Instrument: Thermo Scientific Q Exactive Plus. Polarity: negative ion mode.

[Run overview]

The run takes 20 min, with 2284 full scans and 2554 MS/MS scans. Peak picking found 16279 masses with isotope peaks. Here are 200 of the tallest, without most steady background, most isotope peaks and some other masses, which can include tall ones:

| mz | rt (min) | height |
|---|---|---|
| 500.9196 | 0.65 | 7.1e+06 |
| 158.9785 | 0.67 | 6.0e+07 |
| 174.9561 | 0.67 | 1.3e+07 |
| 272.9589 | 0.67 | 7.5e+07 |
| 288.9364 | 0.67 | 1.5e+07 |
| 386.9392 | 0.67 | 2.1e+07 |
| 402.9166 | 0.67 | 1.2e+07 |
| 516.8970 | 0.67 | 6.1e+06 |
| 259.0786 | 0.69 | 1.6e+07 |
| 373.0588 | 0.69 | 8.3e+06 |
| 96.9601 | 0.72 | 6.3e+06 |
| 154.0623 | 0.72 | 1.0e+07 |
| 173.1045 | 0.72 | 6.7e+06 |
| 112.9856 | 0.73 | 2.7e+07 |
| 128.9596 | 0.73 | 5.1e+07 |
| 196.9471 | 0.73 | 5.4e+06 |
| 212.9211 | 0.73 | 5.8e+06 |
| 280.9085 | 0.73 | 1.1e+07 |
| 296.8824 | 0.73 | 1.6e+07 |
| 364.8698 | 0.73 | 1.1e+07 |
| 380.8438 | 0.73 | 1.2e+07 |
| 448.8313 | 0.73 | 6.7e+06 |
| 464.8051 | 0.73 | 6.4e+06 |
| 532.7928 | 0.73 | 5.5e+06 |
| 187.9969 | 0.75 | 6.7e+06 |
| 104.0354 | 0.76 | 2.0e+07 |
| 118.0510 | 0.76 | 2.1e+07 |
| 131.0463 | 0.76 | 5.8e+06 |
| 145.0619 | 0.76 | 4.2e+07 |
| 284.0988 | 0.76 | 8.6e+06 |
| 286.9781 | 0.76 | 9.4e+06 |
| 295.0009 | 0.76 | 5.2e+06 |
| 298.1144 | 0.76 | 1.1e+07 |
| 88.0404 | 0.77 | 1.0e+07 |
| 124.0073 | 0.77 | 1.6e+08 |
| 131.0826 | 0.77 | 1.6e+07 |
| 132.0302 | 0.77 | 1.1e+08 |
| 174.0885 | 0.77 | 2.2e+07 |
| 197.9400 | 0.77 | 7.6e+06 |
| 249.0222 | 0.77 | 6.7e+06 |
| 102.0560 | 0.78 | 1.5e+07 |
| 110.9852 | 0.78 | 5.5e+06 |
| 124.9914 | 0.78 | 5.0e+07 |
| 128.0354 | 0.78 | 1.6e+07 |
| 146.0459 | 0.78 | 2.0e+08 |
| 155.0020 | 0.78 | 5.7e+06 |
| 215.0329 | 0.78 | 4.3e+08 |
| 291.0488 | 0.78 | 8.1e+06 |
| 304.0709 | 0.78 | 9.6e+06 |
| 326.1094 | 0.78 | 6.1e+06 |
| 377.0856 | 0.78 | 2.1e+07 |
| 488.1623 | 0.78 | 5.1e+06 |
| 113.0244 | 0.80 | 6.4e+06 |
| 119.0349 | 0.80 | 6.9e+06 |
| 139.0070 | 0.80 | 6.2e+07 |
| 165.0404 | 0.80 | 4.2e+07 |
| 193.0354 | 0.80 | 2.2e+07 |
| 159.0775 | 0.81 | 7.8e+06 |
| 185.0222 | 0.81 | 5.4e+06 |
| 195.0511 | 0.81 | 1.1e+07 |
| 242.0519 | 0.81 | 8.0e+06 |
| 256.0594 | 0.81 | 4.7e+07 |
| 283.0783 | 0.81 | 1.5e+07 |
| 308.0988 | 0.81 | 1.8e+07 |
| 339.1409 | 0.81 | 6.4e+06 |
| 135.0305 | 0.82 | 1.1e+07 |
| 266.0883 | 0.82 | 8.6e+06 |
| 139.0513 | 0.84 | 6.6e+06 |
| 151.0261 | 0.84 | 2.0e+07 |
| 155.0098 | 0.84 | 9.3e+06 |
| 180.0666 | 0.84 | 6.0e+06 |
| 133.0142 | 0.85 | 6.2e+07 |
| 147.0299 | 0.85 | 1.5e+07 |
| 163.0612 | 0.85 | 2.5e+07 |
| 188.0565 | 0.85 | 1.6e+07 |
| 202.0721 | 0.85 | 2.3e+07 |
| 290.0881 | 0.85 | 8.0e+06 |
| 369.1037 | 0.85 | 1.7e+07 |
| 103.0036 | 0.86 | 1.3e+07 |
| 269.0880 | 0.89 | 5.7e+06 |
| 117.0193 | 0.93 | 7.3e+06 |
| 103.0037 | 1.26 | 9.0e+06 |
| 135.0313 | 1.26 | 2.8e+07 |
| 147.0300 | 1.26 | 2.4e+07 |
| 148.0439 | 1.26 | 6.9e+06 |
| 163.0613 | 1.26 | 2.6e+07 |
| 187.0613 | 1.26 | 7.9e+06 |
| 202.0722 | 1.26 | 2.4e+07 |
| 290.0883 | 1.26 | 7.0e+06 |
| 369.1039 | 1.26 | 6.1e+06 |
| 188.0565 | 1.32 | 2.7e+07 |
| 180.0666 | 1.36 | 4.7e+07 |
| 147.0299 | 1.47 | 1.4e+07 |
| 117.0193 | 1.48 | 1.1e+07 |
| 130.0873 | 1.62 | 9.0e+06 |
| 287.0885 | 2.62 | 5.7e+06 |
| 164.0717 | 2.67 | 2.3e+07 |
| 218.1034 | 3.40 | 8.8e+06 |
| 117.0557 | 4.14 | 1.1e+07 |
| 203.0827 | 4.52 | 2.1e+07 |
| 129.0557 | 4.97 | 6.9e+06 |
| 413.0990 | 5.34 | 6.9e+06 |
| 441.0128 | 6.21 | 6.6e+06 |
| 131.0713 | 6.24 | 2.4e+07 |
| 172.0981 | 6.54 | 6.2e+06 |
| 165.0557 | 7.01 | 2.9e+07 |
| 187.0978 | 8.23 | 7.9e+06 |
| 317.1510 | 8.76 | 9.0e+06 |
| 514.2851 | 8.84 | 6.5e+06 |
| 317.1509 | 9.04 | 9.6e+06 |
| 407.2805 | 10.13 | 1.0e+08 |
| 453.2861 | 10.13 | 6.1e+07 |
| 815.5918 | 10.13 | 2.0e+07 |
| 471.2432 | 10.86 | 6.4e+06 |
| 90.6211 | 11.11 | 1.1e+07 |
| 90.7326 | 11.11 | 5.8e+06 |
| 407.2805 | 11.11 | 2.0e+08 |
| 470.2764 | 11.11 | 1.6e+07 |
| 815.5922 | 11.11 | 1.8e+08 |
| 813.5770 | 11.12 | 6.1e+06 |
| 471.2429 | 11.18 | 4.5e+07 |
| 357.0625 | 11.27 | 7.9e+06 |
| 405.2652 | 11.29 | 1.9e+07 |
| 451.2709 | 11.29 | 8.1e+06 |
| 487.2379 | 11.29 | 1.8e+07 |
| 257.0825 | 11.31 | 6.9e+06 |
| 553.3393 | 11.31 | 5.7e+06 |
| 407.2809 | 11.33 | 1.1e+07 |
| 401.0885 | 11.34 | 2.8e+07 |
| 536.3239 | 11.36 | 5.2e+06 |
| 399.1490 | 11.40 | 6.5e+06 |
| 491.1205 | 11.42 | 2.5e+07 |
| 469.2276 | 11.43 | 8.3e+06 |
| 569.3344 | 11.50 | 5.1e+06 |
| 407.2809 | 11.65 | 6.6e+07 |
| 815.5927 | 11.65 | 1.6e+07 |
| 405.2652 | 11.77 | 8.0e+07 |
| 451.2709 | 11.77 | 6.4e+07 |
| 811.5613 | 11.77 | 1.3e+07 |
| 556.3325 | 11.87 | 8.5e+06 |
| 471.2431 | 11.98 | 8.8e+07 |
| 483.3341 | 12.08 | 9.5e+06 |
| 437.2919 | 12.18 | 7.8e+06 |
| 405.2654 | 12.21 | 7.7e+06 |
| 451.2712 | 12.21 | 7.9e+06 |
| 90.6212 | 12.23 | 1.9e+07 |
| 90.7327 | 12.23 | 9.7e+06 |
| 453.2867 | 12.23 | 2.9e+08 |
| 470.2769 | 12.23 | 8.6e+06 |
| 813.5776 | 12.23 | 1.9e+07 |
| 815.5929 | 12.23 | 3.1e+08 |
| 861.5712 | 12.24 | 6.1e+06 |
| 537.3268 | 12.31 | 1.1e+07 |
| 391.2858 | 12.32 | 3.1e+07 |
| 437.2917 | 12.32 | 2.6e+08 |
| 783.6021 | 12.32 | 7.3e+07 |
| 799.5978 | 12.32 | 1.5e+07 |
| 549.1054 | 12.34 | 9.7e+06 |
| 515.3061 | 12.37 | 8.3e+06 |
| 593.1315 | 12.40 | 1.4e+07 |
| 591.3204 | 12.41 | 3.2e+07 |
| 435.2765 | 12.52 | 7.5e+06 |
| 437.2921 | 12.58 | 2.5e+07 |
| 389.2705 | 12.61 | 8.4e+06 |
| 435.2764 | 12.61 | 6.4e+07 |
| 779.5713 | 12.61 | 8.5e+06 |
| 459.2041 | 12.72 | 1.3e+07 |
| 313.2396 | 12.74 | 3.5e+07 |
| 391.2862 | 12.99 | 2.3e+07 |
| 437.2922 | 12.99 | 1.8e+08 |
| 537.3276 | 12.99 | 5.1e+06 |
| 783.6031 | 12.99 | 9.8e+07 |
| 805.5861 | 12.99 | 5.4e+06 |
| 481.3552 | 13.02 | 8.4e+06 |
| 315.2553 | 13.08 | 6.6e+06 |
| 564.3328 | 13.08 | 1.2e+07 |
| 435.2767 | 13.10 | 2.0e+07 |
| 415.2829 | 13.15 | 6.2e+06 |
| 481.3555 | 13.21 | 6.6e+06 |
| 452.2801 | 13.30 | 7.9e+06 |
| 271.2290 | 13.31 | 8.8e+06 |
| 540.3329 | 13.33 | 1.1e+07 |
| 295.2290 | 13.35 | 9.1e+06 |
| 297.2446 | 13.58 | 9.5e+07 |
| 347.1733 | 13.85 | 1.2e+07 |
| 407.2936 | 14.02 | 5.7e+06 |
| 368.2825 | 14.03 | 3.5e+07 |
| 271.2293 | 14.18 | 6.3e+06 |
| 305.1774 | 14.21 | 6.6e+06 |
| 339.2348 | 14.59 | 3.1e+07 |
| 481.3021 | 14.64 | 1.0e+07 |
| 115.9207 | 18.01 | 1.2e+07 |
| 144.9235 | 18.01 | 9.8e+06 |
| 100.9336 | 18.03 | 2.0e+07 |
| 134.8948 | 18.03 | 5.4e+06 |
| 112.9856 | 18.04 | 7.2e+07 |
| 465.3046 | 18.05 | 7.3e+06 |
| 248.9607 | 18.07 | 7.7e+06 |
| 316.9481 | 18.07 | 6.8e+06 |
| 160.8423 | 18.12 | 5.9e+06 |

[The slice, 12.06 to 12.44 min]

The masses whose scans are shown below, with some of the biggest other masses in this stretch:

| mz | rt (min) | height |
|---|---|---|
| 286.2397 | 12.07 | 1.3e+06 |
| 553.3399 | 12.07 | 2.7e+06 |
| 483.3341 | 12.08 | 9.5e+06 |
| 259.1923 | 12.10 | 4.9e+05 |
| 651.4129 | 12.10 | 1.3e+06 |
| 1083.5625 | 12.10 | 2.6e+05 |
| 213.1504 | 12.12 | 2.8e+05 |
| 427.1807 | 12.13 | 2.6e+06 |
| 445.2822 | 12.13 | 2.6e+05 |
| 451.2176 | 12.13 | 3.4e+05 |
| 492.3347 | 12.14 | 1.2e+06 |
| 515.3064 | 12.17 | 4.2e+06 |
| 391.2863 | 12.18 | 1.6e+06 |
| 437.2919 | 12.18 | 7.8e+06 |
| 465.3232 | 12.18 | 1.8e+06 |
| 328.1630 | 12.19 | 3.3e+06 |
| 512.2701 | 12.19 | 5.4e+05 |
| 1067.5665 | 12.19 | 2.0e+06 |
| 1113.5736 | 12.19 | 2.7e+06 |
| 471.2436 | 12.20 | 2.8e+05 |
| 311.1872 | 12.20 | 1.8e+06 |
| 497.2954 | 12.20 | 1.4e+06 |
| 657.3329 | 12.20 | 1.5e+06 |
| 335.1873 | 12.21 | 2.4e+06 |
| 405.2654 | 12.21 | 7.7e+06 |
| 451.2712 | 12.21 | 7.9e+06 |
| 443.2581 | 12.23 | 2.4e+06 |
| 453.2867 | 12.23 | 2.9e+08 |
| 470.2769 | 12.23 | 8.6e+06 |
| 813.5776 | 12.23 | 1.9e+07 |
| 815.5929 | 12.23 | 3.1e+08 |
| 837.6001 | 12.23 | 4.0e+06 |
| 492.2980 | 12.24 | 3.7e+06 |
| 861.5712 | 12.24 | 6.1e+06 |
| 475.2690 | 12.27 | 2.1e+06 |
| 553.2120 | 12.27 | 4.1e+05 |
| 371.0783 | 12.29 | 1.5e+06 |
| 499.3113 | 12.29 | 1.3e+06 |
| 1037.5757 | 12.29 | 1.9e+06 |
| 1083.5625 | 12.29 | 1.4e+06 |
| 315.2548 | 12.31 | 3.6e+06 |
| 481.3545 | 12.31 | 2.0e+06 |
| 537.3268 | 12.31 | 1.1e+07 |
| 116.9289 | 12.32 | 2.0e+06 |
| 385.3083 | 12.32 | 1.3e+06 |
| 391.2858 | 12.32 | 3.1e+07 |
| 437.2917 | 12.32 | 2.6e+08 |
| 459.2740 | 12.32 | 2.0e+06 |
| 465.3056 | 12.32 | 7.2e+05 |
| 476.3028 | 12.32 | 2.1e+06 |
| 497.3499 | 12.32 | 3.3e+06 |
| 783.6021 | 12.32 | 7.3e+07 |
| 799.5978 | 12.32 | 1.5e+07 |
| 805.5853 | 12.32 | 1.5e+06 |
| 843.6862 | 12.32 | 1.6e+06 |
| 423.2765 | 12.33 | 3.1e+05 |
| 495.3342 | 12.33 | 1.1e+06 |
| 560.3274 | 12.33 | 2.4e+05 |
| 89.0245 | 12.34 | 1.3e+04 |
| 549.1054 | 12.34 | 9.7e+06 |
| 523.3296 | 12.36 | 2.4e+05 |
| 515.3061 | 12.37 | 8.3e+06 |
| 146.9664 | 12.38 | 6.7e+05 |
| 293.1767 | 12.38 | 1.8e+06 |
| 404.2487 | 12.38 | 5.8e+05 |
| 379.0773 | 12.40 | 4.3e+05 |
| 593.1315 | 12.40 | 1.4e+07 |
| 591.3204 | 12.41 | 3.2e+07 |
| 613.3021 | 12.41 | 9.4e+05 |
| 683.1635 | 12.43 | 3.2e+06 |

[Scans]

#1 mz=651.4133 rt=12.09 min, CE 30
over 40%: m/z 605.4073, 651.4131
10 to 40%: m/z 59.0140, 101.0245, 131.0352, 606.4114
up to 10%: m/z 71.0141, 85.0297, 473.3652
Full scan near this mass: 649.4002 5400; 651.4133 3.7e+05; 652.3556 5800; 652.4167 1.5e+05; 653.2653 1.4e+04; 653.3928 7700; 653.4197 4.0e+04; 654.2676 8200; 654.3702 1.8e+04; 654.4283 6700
Ion formula C36H59O10-; adduct and structure open. Likely class: Prenol lipids.
Peak assignments: 651.4131 C36H59O10- precursor; 605.4073 C35H57O8- (loss of CH2O2); 473.3652 C30H49O4- (loss of C6H10O6); 131.0352 C5H7O4-; 101.0245 C4H5O3-; 85.0297 C4H5O2-; 71.0141 C3H3O2-; 59.0140 C2H3O2-

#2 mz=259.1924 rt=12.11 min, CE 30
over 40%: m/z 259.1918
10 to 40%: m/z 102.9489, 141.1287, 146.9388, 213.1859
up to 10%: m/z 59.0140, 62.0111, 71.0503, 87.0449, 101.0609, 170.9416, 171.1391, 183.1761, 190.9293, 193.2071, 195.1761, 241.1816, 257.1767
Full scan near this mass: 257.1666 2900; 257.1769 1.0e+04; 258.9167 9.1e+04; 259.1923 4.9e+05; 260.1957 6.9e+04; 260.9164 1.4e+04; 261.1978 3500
Ion formula C14H27O4-; adduct and structure open.
Peak assignments: 259.1918 C14H27O4- precursor; 241.1816 C14H25O3- (loss of H2O); 213.1859 C13H25O2- (loss of CH2O2); 195.1761 C13H23O- (loss of CH2O2 + H2O); 183.1761 C12H23O- (loss of C2H4O3); 171.1391 C10H19O2- (loss of C4H8O2); 141.1287 C9H17O- (loss of C5H10O3); 101.0609 C5H9O2- (loss of C9H18O2); 87.0449 C4H7O2- (loss of C10H20O2); 71.0503 C4H7O- (loss of C10H20O3); 59.0140 C2H3O2-

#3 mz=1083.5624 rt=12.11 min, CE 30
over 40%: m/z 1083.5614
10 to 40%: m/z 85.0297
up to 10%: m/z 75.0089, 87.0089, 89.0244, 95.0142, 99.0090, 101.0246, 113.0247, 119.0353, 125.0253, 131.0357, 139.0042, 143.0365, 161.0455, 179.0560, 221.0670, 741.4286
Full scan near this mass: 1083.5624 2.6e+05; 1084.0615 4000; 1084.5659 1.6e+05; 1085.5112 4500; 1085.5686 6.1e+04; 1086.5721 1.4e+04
Not annotated.

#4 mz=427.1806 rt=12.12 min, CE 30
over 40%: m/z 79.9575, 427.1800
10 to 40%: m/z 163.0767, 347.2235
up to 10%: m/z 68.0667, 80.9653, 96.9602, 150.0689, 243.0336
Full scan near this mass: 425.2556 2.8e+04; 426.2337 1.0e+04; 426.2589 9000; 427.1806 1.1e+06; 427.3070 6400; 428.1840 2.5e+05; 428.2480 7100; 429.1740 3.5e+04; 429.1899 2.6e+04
C21H31O7S-; most likely C21H32O7S as [M-H]-. No structure assigned.
Peak assignments: 427.1800 C21H31O7S- precursor; 347.2235 C21H31O4- (loss of SO3); 243.0336 C10H11O5S- (loss of C11H20O2); 163.0767 C10H11O2-; 96.9602 HO4S-; 80.9653 HO3S-
Chance of each structure for C21H32O7S [M-H]-: Cc1c(C)c2c(c(C)c1OS(=O)(=O)O)CCC(C)(CCCC(C)CCC(=O)O)O2 (in silico) 19%; other 81%

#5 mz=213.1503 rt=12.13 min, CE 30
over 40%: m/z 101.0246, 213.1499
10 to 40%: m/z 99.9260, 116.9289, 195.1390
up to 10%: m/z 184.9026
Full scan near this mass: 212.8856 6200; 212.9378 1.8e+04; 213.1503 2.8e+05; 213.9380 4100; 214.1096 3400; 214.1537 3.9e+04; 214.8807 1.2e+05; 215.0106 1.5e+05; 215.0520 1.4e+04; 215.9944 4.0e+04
C12H21O3-; most likely C12H22O3 as [M-H]-. No structure assigned.
Peak assignments: 213.1499 C12H21O3- precursor; 195.1390 C12H19O2- (loss of H2O); 101.0246 C4H5O3- (loss of C8H16)

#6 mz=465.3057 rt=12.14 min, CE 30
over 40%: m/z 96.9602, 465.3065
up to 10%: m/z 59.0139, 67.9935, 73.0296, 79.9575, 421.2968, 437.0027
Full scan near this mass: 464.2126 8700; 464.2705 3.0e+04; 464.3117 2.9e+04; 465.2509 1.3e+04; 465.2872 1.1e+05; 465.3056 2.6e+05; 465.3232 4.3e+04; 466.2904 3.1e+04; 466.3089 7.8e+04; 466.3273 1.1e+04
[M-H]- of C27H46O4S; probably cholesterol sulfate, CC(C)CCCC(C)C1CCC2C3CC=C4CC(OS(=O)(=O)O)CCC4(C)C3CCC12C or a near isomer.
Peak assignments: 465.3065 C27H45O4S- precursor; 96.9602 HO4S-; 73.0296 C3H5O2-
Chance of each structure for C27H46O4S [M-H]-: cholesterol sulfate, CC(C)CCCC(C)C1CCC2C3CC=C4CC(OS(=O)(=O)O)CCC4(C)C3CCC12C 21%; CC(CCC(C)(C)C)C1CCC2C3CC=C4CC(OS(=O)(=O)O)CCC4(C)C3CCC12C 3%; other 76%

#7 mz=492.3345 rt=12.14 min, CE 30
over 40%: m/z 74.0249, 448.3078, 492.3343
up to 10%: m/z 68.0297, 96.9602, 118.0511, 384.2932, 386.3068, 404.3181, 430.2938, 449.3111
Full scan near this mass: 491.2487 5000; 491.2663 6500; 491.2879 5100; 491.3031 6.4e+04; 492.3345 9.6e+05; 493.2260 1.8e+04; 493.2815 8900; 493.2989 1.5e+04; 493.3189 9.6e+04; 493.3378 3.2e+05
C28H46NO6-; most likely C28H47NO6 as [M-H]-. No structure assigned.
Peak assignments: 492.3343 C28H46NO6- precursor; 448.3078 C26H42NO5- (loss of C2H4O); 386.3068 C25H40NO2- (loss of C3H6O4); 118.0511 C4H8NO3-; 74.0249 C2H4NO2-
Chance of each structure for C28H47NO6 [M-H]-: Thr-UDCA, CC(O)C(NC(=O)CCC(C)C1CCC2C3C(O)CC4CC(O)CCC4(C)C3CCC12C)C(=O)O 11%; Thr-HDCA, CC(O)C(NC(=O)CCC(C)C1CCC2C3CC(O)C4CC(O)CCC4(C)C3CCC12C)C(=O)O (in silico) 3%; other 86%

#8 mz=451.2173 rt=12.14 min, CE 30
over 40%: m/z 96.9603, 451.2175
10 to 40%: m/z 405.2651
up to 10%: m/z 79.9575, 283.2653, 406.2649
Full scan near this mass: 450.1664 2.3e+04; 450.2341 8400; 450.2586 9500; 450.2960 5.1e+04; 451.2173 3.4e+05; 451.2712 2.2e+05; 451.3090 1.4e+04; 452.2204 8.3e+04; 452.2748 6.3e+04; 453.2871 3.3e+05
C24H35O6S-; most likely C24H36O6S as [M-H]-. No structure assigned.
Peak assignments: 451.2175 C24H35O6S- precursor; 96.9603 HO4S-

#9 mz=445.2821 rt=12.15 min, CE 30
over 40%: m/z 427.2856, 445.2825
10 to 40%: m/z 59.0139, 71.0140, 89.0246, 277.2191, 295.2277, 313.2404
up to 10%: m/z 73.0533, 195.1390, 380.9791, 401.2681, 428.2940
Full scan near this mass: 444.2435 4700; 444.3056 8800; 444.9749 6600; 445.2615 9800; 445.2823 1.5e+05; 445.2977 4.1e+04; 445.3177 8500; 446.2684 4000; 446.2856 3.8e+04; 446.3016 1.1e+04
Best ion formula, uncertain: C23H41O8-. This ion alone may not settle the call.
Peak assignments: 445.2825 C23H41O8- precursor; 295.2277 C18H31O3- (loss of C5H10O5); 195.1390 C12H19O2-; 89.0246 C3H5O3-; 71.0140 C3H3O2-; 59.0139 C2H3O2-

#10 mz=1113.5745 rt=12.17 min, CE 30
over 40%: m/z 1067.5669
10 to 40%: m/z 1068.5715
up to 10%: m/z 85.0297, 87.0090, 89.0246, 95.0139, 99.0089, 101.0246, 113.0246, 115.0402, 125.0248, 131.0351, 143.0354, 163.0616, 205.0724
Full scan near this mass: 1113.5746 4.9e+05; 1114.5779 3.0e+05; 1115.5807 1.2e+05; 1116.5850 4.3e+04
Best ion formula, uncertain: C52H89O25-.
Peak assignments: 1067.5669 C51H87O23- (loss of CH2O2); 113.0246 C5H5O3-; 101.0246 C4H5O3-; 99.0089 C4H3O3-; 85.0297 C4H5O2-

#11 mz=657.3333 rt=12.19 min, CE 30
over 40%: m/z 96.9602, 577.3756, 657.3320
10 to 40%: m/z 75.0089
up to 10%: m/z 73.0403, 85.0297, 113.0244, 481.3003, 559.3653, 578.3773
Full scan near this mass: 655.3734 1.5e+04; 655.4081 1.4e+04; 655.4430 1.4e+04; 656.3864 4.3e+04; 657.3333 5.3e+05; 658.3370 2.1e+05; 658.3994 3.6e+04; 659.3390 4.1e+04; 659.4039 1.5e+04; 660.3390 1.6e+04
C33H53O11S-; most likely C33H54O11S as [M-H]-. No structure assigned. Likely class: Steroids and steroid derivatives.
Peak assignments: 657.3320 C33H53O11S- precursor; 577.3756 C33H53O8- (loss of SO3); 559.3653 C33H51O7- (loss of H2O4S); 113.0244 C5H5O3-; 96.9602 HO4S-; 85.0297 C4H5O2-; 75.0089 C2H3O3-
Chance of each structure for C33H54O11S [M-H]-: CC(C)CCCC(C)C1CCC2C3CC(OS(=O)(=O)O)C4CC(OC5OC(C(=O)O)C(O)C(O)C5O)CCC4(C)C3=CCC12C (in silico) 13%; CC(C)C(CCC(C)C1CCC2C3CC=C4CC(OS(=O)(=O)O)CCC4(C)C3CCC12C)OC1OC(C(=O)O)C(O)C(O)C1O 11%; other 76%

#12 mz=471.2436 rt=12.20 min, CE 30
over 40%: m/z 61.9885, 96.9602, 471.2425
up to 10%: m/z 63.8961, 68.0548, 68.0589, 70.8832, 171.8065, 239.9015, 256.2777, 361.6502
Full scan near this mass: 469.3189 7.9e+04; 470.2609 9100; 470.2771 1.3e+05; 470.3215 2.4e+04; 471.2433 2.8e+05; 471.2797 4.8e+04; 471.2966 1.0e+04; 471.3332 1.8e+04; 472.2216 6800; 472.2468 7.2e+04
Best ion formula, uncertain: C24H39O7S-.

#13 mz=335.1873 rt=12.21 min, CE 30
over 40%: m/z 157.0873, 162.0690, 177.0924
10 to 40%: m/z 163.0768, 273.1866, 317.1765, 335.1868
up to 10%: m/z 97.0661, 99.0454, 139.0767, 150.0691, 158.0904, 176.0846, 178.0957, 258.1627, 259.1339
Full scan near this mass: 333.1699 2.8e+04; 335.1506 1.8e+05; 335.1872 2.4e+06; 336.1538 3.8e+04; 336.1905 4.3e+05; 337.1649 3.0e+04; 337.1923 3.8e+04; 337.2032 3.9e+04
Ion formula C19H27O5-; adduct and structure open.
Peak assignments: 335.1868 C19H27O5- precursor; 317.1765 C19H25O4- (loss of H2O); 273.1866 C18H25O2- (loss of CH2O3); 177.0924 C11H13O2- (loss of C8H14O3); 163.0768 C10H11O2- (loss of C9H16O3); 162.0690 C10H10O2-•; 157.0873 C8H13O3- (loss of C11H14O2); 139.0767 C8H11O2- (loss of C11H16O3); 97.0661 C6H9O-

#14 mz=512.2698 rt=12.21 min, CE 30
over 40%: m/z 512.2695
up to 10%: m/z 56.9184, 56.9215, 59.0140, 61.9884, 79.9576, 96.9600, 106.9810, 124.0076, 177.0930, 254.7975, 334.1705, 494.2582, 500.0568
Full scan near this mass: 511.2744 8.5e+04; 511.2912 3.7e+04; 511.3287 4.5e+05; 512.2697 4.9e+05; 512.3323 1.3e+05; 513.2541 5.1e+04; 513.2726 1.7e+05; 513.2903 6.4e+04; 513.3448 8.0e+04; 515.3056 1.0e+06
Ion formula C26H42NO7S-; adduct and structure open.
Peak assignments: 512.2695 C26H42NO7S- precursor; 494.2582 C26H40NO6S- (loss of H2O); 334.1705 C15H28NO5S- (loss of C11H14O2); 177.0930 C11H13O2-; 124.0076 C2H6NO3S-; 106.9810 C2H3O3S-; 96.9600 HO4S-; 59.0140 C2H3O2-

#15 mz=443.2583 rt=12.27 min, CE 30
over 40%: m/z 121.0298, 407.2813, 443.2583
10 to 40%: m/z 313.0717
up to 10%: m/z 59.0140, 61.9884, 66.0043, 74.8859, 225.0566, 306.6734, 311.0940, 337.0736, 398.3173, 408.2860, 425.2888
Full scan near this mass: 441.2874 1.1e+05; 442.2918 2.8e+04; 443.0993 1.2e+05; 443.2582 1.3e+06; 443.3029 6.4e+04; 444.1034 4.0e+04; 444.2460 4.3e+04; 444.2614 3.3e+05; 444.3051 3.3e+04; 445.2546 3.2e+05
Best ion formula, uncertain: C24H40ClO5-.
Peak assignments: 443.2583 C24H40ClO5- precursor; 407.2813 C24H39O5- (loss of HCl); 121.0298 C7H5O2-; 59.0140 C2H3O2-
Chance of each structure for C24H40O5 [M+Cl]-: cholic acid, CC(CCC(=O)O)C1CCC2C3C(O)CC4CC(O)CCC4(C)C3CC(O)C12C 33%; 1,3,12-Trihydroxycholan-24-oic acid, CC(CCC(=O)O)C1CCC2C3CCC4CC(O)CC(O)C4(C)C3CC(O)C12C 5%; other 62%

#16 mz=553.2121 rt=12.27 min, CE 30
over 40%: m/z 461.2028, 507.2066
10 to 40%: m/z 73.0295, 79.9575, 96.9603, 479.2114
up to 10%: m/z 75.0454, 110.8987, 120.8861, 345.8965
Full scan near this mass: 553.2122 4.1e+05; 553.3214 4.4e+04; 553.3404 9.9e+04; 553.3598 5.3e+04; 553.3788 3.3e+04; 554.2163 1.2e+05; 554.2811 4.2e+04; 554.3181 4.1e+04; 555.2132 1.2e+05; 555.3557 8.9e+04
Losses from the precursor: CH2O2 to 507.2066, C2H2O3 to 479.2114.

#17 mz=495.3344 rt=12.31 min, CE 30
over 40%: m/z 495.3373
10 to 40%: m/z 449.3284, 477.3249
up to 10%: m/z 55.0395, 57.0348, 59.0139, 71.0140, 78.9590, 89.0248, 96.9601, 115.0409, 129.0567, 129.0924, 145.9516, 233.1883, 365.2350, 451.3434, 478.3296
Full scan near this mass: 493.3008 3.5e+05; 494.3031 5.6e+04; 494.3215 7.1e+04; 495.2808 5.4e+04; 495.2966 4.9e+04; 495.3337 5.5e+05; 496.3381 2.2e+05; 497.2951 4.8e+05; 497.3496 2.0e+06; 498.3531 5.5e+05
Losses from the precursor: CO2 to 451.3434, CH2O2 to 449.3284.

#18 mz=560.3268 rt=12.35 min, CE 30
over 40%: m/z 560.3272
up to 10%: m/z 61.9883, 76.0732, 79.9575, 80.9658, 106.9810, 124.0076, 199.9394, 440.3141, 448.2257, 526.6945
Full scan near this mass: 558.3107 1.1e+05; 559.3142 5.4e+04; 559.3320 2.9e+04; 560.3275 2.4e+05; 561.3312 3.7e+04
Best ion formula, uncertain: C28H50NO8S-.
Peak assignments: 560.3272 C28H50NO8S- precursor; 440.3141 C25H44O6-•; 124.0076 C2H6NO3S-; 106.9810 C2H3O3S-; 80.9658 HO3S-

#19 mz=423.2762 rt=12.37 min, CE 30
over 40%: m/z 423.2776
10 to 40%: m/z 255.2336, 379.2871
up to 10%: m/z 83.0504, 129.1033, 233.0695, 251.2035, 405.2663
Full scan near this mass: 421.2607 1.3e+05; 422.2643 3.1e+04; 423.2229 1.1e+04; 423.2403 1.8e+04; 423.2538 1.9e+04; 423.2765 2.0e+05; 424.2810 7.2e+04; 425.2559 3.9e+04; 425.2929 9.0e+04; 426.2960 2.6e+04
Losses from the precursor: H2O to 405.2663, CO2 to 379.2871. Tentative formulas, best first: C25H35N4O2- 0.45.

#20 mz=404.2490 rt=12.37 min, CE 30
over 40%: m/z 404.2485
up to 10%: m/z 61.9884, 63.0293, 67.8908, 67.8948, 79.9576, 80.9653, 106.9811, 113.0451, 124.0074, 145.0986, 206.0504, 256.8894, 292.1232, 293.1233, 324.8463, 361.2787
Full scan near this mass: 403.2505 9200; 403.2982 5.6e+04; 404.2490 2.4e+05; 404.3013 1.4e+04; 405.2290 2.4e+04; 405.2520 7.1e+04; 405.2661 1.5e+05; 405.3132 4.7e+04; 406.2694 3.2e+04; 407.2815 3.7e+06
Ion formula C20H38NO5S-; adduct and structure open.
Peak assignments: 404.2485 C20H38NO5S- precursor; 292.1232 C12H22NO5S- (loss of C8H16); 124.0074 C2H6NO3S-; 106.9811 C2H3O3S-; 80.9653 HO3S-

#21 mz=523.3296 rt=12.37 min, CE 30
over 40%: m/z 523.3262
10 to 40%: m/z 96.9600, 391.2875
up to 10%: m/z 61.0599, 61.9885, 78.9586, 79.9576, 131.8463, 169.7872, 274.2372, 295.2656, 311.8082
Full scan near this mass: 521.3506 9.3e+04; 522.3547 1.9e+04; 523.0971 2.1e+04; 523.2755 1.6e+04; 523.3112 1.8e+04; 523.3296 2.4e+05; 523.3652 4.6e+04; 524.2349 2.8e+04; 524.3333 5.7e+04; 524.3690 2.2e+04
Ion formula C29H47O8-; adduct and structure open. This scan alone may not settle the call.

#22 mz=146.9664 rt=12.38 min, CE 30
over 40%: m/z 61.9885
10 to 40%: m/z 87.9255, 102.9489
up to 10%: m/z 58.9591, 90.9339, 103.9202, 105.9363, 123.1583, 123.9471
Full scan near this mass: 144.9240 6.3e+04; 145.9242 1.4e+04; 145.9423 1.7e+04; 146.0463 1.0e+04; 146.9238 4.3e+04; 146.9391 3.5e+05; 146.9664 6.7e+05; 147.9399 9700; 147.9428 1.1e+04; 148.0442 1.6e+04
Reads as inorganic or metal-containing ion. This scan alone may not settle the call.

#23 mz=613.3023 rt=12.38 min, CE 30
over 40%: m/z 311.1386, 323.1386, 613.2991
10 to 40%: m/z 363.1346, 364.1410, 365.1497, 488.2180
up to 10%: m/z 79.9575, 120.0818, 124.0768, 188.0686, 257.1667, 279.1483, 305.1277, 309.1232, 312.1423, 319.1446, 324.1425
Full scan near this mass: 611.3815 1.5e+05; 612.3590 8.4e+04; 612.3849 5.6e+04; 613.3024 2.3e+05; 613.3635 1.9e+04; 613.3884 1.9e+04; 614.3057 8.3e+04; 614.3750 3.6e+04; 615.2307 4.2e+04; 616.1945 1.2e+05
Ion formula C33H42N4NaO6-; adduct and structure open. This ion alone may not settle the call.
Peak assignments: 613.2991 C33H42N4NaO6- precursor; 363.1346 C21H19N2O4-; 279.1483 C16H20N2NaO-; 257.1667 C16H21N2O-; 188.0686 C9H11NNaO2-; 120.0818 C8H10N-

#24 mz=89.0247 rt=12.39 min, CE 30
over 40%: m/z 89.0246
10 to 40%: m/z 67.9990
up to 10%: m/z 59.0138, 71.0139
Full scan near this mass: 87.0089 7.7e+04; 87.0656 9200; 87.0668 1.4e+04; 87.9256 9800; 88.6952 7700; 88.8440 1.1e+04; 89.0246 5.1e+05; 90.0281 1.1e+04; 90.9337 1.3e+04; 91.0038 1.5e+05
C3H5O3-; most likely C3H6O3 as [M-H]-. No structure assigned.

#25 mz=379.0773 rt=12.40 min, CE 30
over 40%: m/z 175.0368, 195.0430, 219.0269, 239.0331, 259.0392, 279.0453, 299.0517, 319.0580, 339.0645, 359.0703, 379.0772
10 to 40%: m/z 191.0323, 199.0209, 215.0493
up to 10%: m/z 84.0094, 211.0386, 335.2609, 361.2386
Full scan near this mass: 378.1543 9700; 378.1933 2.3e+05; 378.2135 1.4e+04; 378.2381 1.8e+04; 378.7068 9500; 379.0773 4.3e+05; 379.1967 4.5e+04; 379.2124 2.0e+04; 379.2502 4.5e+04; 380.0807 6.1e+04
Losses from the precursor: HF to 359.0703.

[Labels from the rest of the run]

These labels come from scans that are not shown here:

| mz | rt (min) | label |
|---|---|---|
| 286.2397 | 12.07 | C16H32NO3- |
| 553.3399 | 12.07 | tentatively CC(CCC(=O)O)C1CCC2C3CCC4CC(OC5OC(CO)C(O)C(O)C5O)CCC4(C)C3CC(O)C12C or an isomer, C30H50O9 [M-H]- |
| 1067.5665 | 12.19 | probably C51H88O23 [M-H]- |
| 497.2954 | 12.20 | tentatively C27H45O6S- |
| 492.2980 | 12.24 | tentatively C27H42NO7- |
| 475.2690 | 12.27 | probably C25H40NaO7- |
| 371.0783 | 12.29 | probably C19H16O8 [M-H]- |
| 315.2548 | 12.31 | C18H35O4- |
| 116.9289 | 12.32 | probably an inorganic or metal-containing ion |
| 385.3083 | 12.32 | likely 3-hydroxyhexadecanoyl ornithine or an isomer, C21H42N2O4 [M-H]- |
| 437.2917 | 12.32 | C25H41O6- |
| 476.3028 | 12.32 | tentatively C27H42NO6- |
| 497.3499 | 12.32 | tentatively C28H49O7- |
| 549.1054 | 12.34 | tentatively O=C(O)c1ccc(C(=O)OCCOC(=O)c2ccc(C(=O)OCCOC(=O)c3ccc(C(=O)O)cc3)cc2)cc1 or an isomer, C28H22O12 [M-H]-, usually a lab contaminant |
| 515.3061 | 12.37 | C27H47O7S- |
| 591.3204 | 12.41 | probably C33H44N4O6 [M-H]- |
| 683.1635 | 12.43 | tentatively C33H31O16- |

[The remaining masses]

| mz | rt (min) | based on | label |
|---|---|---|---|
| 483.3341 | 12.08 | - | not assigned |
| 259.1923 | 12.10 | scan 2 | C14H27O4- |
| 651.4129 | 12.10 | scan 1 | C36H59O10- |
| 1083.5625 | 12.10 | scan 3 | not assigned |
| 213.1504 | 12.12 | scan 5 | probably C12H22O3 [M-H]- |
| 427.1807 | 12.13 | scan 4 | probably C21H32O7S [M-H]- |
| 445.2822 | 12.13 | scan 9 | tentatively C23H41O8- |
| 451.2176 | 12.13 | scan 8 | probably C24H36O6S [M-H]- |
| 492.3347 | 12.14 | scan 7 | probably C28H47NO6 [M-H]- |
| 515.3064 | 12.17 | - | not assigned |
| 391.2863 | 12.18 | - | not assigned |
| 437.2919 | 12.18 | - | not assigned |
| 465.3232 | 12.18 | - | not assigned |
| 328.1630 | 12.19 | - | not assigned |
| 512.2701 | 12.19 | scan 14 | C26H42NO7S- |
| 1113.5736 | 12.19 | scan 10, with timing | probably [M+HCOO]- of the molecule that gives 1067.5665 (C51H88O23) |
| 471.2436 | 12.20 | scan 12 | tentatively C24H39O7S- |
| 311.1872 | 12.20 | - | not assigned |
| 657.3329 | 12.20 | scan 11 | probably C33H54O11S [M-H]- |
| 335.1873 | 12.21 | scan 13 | C19H27O5- |
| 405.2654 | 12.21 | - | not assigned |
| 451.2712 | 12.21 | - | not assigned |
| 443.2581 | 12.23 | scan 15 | tentatively C24H40ClO5-, which with 453.2867 and 470.2769 fits [M+Cl]- of C24H40O5 |
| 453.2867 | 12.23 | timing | probably [M+HCOO]- of the molecule that gives 443.2581 (tentatively C24H40O5) |
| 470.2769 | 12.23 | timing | probably [M+NO3]- of the molecule that gives 443.2581 (tentatively C24H40O5) |
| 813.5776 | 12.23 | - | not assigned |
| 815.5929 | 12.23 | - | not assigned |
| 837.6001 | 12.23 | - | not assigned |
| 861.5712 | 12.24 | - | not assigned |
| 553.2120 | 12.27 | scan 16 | not assigned |
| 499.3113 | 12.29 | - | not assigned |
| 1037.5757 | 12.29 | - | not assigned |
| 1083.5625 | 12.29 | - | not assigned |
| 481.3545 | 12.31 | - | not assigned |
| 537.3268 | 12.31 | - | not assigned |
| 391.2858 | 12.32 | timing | probably [M-H]- of the molecule that gives 437.2917 (C24H40O4) |
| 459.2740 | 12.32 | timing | probably [M-H+HCOONa]- of the molecule that gives 437.2917 (C24H40O4) |
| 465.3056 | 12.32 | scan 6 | likely cholesterol sulfate or an isomer, C27H46O4S [M-H]- |
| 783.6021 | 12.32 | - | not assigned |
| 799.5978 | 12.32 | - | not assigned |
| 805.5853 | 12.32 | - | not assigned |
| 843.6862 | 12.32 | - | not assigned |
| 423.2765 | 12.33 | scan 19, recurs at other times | not assigned (perhaps background, or a peak's tail) |
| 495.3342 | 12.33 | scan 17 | not assigned |
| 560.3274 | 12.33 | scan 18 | tentatively C28H50NO8S- |
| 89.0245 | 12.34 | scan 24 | probably C3H6O3 [M-H]- |
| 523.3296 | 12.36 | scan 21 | probably C29H47O8- |
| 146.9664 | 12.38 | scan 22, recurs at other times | probably an inorganic or metal-containing ion (perhaps background, or a peak's tail) |
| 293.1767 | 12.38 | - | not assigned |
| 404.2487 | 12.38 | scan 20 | C20H38NO5S- |
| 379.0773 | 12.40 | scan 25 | not assigned |
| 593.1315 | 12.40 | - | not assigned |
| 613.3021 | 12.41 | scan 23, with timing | probably [M+Na-2H]- of the molecule that gives 591.3204 (C33H44N4O6) |

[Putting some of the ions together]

- At 12.19 min, 2 masses probably come from one molecule, C51H88O23: 1067.5665 [M-H]- and 1113.5736 [M+HCOO]-.
- At 12.23 min, 3 masses probably come from one molecule, C24H40O5: 443.2581 [M+Cl]-, 453.2867 [M+HCOO]- and 470.2769 [M+NO3]-.
- At 12.32 min, 3 masses probably come from one molecule, C24H40O4: 437.2917 [M+HCOO]-, 391.2858 [M-H]- and 459.2740 [M-H+HCOONa]-.
- At 12.41 min, 2 masses probably come from one molecule, C33H44N4O6: 591.3204 [M-H]- and 613.3021 [M+Na-2H]-.